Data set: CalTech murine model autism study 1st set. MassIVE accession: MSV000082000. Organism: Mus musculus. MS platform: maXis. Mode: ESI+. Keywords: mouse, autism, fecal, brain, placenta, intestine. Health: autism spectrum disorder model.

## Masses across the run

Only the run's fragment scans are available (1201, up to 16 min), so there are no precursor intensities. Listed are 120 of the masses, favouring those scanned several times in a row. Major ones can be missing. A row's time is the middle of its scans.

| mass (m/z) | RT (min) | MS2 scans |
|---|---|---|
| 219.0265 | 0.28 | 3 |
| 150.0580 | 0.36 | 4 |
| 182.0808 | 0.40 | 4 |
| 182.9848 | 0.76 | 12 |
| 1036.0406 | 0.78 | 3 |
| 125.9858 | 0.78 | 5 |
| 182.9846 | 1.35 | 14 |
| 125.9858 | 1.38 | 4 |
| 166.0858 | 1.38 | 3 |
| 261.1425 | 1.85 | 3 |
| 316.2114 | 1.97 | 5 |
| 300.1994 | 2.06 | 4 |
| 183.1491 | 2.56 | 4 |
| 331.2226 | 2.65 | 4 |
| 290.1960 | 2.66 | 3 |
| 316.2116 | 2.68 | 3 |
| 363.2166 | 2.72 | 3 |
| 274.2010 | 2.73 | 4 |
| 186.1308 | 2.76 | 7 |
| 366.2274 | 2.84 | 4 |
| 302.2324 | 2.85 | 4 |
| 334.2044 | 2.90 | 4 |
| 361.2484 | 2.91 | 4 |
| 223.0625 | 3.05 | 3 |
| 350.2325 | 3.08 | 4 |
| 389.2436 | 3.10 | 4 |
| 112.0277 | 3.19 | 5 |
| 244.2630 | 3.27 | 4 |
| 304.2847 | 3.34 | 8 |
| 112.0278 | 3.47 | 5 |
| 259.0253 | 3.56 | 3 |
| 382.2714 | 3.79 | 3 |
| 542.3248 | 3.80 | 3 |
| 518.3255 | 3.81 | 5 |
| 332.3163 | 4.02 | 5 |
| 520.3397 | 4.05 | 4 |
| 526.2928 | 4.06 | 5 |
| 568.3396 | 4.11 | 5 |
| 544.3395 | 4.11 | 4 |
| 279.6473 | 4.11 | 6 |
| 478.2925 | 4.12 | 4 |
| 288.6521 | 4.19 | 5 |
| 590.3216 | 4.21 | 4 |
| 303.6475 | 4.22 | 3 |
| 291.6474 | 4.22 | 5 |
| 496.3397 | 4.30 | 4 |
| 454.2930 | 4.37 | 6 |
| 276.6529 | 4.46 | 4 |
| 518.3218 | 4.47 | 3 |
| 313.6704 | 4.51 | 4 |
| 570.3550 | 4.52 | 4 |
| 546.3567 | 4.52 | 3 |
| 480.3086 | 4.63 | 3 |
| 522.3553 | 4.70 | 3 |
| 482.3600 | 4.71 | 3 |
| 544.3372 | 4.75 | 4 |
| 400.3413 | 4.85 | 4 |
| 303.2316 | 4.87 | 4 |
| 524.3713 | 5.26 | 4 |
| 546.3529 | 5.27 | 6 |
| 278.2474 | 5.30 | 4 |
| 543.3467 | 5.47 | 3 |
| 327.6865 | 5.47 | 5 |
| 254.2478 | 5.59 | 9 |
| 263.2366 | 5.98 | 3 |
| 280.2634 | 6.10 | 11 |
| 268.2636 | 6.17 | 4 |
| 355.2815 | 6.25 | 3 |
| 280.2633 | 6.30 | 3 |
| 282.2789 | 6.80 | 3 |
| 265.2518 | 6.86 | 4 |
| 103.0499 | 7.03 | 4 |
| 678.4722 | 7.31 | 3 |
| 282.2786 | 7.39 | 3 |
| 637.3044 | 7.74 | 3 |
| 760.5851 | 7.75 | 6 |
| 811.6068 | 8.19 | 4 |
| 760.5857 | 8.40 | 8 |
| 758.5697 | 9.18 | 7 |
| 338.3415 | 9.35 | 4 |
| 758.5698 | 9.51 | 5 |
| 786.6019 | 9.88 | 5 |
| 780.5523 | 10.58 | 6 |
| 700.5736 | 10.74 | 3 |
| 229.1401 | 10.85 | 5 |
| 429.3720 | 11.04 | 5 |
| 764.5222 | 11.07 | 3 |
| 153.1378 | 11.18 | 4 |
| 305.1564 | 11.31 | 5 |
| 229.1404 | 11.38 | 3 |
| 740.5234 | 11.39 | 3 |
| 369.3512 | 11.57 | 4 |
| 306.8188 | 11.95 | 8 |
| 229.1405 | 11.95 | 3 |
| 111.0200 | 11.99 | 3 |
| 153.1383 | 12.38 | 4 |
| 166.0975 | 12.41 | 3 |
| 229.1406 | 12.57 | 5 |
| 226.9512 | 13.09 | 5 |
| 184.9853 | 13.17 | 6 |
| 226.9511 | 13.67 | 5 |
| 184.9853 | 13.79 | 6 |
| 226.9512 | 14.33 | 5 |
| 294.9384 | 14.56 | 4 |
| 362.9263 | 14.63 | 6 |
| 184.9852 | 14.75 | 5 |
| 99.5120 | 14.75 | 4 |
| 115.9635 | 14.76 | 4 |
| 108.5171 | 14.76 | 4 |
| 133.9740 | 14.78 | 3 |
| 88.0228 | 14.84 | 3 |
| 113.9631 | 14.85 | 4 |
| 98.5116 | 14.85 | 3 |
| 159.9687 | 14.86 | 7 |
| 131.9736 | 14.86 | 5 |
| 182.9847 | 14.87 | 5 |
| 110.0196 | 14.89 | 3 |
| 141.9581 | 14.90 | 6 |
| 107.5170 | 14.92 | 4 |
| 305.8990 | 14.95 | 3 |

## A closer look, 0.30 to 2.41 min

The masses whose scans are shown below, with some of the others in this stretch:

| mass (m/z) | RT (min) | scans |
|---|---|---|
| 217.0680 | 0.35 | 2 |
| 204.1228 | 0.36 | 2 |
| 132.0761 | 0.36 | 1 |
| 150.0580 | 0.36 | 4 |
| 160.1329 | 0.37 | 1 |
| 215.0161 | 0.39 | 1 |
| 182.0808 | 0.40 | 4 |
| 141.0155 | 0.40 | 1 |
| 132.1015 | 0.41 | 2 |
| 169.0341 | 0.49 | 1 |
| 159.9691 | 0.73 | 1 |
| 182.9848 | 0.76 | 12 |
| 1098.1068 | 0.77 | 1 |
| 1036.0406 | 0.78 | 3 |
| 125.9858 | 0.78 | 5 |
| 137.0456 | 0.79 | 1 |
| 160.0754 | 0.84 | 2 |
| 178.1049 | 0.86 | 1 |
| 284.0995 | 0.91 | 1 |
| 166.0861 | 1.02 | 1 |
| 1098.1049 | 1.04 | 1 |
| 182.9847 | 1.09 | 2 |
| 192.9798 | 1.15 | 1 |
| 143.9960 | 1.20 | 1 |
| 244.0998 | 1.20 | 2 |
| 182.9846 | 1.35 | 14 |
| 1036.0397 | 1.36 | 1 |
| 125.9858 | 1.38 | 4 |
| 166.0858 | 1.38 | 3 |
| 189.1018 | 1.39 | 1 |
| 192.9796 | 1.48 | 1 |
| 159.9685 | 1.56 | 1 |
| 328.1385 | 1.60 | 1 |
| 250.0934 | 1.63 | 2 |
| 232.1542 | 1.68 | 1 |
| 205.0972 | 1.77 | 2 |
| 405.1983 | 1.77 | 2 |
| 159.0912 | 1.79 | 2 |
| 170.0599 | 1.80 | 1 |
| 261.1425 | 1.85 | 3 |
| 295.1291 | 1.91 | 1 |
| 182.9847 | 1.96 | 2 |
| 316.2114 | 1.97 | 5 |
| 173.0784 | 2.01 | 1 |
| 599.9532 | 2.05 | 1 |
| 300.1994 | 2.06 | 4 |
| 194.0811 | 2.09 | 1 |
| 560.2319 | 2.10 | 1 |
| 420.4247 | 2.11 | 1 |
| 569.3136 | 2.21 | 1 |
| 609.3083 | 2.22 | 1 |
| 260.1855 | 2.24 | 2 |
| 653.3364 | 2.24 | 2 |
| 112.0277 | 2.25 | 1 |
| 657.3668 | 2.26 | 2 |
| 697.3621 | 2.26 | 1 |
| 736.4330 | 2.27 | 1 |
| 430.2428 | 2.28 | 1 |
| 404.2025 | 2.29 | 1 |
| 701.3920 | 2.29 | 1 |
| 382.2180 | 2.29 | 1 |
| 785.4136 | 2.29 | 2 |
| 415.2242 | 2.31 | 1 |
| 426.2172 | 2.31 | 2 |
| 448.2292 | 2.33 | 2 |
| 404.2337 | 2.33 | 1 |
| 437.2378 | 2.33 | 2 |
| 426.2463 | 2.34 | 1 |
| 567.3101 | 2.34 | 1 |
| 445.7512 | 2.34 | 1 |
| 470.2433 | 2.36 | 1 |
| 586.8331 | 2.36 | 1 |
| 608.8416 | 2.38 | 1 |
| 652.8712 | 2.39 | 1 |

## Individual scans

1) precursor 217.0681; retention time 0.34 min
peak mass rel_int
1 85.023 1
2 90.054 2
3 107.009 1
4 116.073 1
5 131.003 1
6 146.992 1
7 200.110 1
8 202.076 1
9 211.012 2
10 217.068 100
Unknown.

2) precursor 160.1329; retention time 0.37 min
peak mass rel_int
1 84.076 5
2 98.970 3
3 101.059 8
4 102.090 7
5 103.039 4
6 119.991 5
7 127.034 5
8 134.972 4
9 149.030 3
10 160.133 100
Composition C8H18NO2+; not identified further. A better scan would help confirm this.

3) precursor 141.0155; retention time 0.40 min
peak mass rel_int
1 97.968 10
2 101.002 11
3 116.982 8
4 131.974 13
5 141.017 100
Reads as inorganic or metal-containing ion. Estimated probability 0.65.

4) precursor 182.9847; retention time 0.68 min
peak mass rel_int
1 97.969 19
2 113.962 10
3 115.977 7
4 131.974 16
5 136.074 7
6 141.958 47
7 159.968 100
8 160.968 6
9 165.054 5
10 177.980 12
Reads as inorganic or metal-containing ion. Estimated probability 0.80.

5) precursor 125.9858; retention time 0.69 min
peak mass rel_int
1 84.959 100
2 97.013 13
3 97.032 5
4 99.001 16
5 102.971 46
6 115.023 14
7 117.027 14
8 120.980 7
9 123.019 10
Probably not a sample metabolite as such: calcium adduct ion, CaC3H4NO2+. A better scan would help confirm this. Estimated probability 0.88.

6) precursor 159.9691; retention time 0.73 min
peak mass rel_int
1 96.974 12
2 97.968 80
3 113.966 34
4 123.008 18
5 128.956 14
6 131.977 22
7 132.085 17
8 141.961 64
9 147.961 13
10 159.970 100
Reads as inorganic or metal-containing ion. Estimated probability 0.80.

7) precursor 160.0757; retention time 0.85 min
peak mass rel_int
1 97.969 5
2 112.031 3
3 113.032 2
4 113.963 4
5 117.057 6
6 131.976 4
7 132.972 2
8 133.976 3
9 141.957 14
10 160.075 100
Composition C10H10NO+; not identified further. A better scan would help confirm this.

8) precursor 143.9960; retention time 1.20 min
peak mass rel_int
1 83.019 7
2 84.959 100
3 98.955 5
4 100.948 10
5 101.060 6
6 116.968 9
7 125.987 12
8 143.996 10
Reads as inorganic or metal-containing ion. Estimated probability 0.80.

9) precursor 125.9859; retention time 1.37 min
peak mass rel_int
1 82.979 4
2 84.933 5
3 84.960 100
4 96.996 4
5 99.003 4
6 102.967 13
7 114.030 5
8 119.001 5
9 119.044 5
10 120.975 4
Probably not a sample metabolite as such: calcium adduct ion, CaC3H4NO2+. A better scan would help confirm this. Estimated probability 0.88.

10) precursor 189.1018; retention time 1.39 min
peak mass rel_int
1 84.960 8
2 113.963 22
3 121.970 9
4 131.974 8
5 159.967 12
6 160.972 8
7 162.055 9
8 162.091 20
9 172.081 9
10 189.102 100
Tentative composition C11H13N2O+. A better scan would help confirm this.

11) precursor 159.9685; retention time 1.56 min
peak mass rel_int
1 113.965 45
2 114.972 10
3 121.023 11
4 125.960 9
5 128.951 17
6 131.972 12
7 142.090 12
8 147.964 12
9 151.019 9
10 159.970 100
Reads as inorganic or metal-containing ion. A better scan would help confirm this. Estimated probability 0.64.

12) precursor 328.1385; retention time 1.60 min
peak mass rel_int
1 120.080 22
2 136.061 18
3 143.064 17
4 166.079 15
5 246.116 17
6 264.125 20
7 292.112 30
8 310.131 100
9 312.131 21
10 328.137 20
Tentative composition C15H22NO7+. A better scan would help confirm this.

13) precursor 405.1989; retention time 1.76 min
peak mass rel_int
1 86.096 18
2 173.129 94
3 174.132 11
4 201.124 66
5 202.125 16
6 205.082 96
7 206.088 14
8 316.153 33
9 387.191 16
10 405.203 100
By mass alone: 86.096 C5H12N+. Often a marker: 86.096 (leucine or isoleucine immonium); isomers are possible.

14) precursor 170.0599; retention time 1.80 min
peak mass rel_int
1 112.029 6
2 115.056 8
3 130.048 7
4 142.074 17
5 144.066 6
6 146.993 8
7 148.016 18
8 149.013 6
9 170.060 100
Composition C11H8NO+; not identified further. This ion alone may not settle the call.

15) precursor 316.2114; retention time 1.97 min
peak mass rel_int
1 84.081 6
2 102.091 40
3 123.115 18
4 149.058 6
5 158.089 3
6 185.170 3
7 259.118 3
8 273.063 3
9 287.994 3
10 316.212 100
Likely formula C16H29NO5 ([M+H]+, ion C16H30NO5+). A better scan would help confirm this. Estimated probability 0.86.
Candidates for C16H29NO5 [M+H]+, with the chance of each: COC(=O)CCC(=O)OCCN1C(C)(C)CC(O)CC1(C)C, p=0.31 | C=C(CC(=O)OC)OOCCN1C(C)(C)CC(O)CC1(C)C, p=0.19 | not listed, p=0.50
Peaks: 316.212 = C16H30NO5+ (precursor) | 102.091 = C5H12NO+ | 84.081 = C5H10N+

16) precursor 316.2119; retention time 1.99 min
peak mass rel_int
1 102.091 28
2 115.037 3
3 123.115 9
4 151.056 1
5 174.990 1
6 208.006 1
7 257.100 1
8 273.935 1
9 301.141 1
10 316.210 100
Likely formula C16H29NO5 ([M+H]+, ion C16H30NO5+). A better scan would help confirm this. Estimated probability 0.86.
Candidates for C16H29NO5 [M+H]+, with the chance of each: COC(=O)CCC(=O)OCCN1C(C)(C)CC(O)CC1(C)C, p=0.31 | C=C(CC(=O)OC)OOCCN1C(C)(C)CC(O)CC1(C)C, p=0.19 | not listed, p=0.50
Peaks: 316.210 = C16H30NO5+ (precursor) | 102.091 = C5H12NO+

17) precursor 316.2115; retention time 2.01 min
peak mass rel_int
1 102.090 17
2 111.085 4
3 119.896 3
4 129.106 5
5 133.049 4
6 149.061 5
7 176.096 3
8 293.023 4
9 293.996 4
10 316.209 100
By mass alone: 133.049 C5H9O4+.

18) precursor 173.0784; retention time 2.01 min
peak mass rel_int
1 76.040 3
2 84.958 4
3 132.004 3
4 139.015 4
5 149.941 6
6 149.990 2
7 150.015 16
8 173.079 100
Composition C6H14NaO4+; not identified further. This ion alone may not settle the call.

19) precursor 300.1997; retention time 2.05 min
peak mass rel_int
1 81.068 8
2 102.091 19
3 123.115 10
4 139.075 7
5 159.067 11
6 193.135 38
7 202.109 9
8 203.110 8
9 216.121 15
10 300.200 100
By mass alone: 139.075 C8H11O2+, 102.091 C5H12NO+.

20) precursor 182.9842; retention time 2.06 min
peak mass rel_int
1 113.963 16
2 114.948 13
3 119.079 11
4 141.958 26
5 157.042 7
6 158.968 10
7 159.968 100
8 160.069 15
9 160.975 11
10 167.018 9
Reads as inorganic or metal-containing ion. Estimated probability 0.65.

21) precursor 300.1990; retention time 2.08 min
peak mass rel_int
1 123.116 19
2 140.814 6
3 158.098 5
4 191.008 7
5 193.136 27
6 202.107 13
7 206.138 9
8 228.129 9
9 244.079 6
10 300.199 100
By mass alone: 123.116 C9H15+.

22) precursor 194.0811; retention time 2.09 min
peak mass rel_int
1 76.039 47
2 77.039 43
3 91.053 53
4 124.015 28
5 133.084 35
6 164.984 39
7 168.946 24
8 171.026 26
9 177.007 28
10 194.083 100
Likely formula C10H11NO3 ([M+H]+, ion C10H12NO3+).

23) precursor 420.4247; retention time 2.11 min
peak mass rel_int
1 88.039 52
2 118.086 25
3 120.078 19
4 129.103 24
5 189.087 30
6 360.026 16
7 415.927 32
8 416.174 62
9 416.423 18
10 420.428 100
By mass alone: 118.086 C5H12NO2+, 88.039 C3H6NO2+.

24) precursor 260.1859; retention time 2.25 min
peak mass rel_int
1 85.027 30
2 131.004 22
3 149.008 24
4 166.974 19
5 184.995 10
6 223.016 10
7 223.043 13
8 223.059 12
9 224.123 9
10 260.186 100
Composition C13H26NO4+; not identified further. A better scan would help confirm this.

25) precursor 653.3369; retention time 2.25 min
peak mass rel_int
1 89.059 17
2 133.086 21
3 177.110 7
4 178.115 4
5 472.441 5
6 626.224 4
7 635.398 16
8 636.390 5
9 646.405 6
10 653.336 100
By mass alone: 133.086 C6H13O3+, 89.059 C4H9O2+. Often a marker: 133.086 (polyethylene glycol unit), 89.059 (polyethylene glycol unit); isomers are possible.

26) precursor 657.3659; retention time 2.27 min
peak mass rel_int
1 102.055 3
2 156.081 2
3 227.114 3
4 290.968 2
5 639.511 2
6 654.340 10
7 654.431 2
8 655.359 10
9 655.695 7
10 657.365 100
By mass alone: 156.081 C11H10N+, 102.055 C4H8NO2+.

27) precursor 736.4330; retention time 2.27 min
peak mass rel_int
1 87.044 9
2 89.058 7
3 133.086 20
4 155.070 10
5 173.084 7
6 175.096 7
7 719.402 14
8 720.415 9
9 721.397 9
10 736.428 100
By mass alone: 155.070 C8H11O3+, 87.044 C4H7O2+.

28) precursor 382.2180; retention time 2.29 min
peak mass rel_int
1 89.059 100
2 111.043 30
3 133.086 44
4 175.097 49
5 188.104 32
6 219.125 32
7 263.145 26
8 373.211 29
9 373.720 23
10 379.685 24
By mass alone: 133.086 C6H13O3+. Often a marker: 133.086 (polyethylene glycol unit); isomers are possible.

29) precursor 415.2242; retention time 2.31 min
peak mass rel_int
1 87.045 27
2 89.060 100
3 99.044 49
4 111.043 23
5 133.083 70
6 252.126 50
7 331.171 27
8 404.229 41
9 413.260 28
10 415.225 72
By mass alone: 99.044 C5H7O2+, 89.060 C4H9O2+. Often a marker: 89.060 (polyethylene glycol unit); isomers are possible.

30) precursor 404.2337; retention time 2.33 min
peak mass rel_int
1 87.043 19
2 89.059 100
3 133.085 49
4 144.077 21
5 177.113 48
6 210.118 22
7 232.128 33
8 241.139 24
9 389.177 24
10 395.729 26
By mass alone: 89.059 C4H9O2+. Often a marker: 89.059 (polyethylene glycol unit); isomers are possible.

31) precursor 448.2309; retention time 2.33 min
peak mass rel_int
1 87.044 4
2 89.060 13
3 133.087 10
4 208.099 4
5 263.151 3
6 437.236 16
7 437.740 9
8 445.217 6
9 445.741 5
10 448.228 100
By mass alone: 89.060 C4H9O2+, 87.044 C4H7O2+. Often a marker: 89.060 (polyethylene glycol unit); isomers are possible.

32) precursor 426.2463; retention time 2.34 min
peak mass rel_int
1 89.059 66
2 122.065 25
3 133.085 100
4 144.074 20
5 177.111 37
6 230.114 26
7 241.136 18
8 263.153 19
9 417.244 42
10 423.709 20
By mass alone: 89.059 C4H9O2+. Often a marker: 89.059 (polyethylene glycol unit); isomers are possible.

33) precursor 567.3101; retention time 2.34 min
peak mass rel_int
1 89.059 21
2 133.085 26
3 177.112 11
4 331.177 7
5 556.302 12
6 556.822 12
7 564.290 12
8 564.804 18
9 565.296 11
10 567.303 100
By mass alone: 133.085 C6H13O3+. Often a marker: 133.085 (polyethylene glycol unit); isomers are possible.

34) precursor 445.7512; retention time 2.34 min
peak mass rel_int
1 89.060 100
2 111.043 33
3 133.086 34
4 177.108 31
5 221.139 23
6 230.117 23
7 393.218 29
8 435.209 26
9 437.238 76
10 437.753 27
By mass alone: 133.086 C6H13O3+. Often a marker: 133.086 (polyethylene glycol unit); isomers are possible.

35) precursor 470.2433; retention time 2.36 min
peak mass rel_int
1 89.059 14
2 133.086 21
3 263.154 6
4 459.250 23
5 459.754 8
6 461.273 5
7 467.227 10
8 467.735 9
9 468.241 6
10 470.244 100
By mass alone: 89.059 C4H9O2+. Often a marker: 89.059 (polyethylene glycol unit); isomers are possible.

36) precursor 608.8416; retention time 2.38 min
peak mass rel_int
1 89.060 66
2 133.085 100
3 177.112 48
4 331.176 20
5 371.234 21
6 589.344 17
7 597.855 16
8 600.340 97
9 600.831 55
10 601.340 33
By mass alone: 89.060 C4H9O2+. Often a marker: 89.060 (polyethylene glycol unit); isomers are possible.

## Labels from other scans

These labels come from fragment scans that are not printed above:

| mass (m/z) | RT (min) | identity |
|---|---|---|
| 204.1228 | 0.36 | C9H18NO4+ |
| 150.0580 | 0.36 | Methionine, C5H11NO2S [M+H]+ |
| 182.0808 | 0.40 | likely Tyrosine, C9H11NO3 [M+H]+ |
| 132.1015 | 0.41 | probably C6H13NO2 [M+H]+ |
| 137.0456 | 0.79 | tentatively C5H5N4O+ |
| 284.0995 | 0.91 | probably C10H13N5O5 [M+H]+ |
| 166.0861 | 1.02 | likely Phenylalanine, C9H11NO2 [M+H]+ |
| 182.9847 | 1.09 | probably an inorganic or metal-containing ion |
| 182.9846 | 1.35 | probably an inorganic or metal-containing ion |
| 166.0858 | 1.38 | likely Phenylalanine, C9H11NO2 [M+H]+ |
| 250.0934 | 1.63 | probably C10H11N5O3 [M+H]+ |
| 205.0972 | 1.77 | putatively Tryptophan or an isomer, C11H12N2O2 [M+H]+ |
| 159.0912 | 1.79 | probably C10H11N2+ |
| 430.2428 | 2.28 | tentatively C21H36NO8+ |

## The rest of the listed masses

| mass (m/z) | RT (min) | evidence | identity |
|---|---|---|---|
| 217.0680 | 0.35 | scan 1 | unknown |
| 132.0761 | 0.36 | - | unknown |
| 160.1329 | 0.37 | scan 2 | probably C8H18NO2+ |
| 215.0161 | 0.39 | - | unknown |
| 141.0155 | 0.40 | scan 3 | probably an inorganic or metal-containing ion |
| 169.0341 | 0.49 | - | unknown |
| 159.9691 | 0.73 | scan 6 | probably an inorganic or metal-containing ion |
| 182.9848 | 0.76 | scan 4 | probably an inorganic or metal-containing ion |
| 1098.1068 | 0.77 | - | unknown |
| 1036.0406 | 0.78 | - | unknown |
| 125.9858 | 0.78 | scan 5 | probably a calcium adduct ion |
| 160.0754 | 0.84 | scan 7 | probably C10H10NO+ |
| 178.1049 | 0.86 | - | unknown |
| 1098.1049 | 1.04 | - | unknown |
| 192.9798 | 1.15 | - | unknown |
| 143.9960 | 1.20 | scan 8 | probably an inorganic or metal-containing ion |
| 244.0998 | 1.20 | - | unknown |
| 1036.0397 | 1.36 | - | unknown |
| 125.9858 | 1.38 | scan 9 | probably a calcium adduct ion |
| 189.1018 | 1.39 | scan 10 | tentatively C11H13N2O+ |
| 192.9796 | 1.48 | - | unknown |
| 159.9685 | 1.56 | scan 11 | probably an inorganic or metal-containing ion |
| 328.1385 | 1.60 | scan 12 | tentatively C15H22NO7+ |
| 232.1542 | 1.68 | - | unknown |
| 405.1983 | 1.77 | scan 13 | unknown |
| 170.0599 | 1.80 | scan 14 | probably C11H8NO+ |
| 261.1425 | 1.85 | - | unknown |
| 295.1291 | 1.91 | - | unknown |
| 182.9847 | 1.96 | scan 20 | probably an inorganic or metal-containing ion |
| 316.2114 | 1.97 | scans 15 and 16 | probably C16H29NO5 [M+H]+ |
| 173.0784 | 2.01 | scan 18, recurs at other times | probably C6H14NaO4+ (perhaps background, or a peak's tail) |
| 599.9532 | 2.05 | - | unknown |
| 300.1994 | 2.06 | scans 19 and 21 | unknown |
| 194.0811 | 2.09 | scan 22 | probably C10H11NO3 [M+H]+ |
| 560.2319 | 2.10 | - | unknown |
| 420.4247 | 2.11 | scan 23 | unknown |
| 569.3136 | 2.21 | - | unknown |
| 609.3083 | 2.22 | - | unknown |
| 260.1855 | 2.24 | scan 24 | probably C13H26NO4+ |
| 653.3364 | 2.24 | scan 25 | unknown |
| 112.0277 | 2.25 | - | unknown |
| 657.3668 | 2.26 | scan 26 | unknown |
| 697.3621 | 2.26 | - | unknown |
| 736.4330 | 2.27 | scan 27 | unknown |
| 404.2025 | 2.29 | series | probably a PEG-type polymer or detergent, in a series with steps of C2H4O |
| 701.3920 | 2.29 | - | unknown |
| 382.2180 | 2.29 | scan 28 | unknown |
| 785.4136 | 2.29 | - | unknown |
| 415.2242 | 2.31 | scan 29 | unknown |
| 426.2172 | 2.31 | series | probably a PEG-type polymer or detergent, in a series with steps of C2H4O |
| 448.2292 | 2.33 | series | probably a PEG-type polymer or detergent, in a series with steps of C2H4O |
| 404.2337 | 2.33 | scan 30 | unknown |
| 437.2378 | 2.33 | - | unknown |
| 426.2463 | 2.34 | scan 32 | unknown |
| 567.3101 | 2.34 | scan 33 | unknown |
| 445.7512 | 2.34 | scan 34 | unknown |
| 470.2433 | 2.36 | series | probably a PEG-type polymer or detergent, in a series with steps of C2H4O |
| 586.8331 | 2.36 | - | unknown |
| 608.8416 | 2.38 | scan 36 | unknown |
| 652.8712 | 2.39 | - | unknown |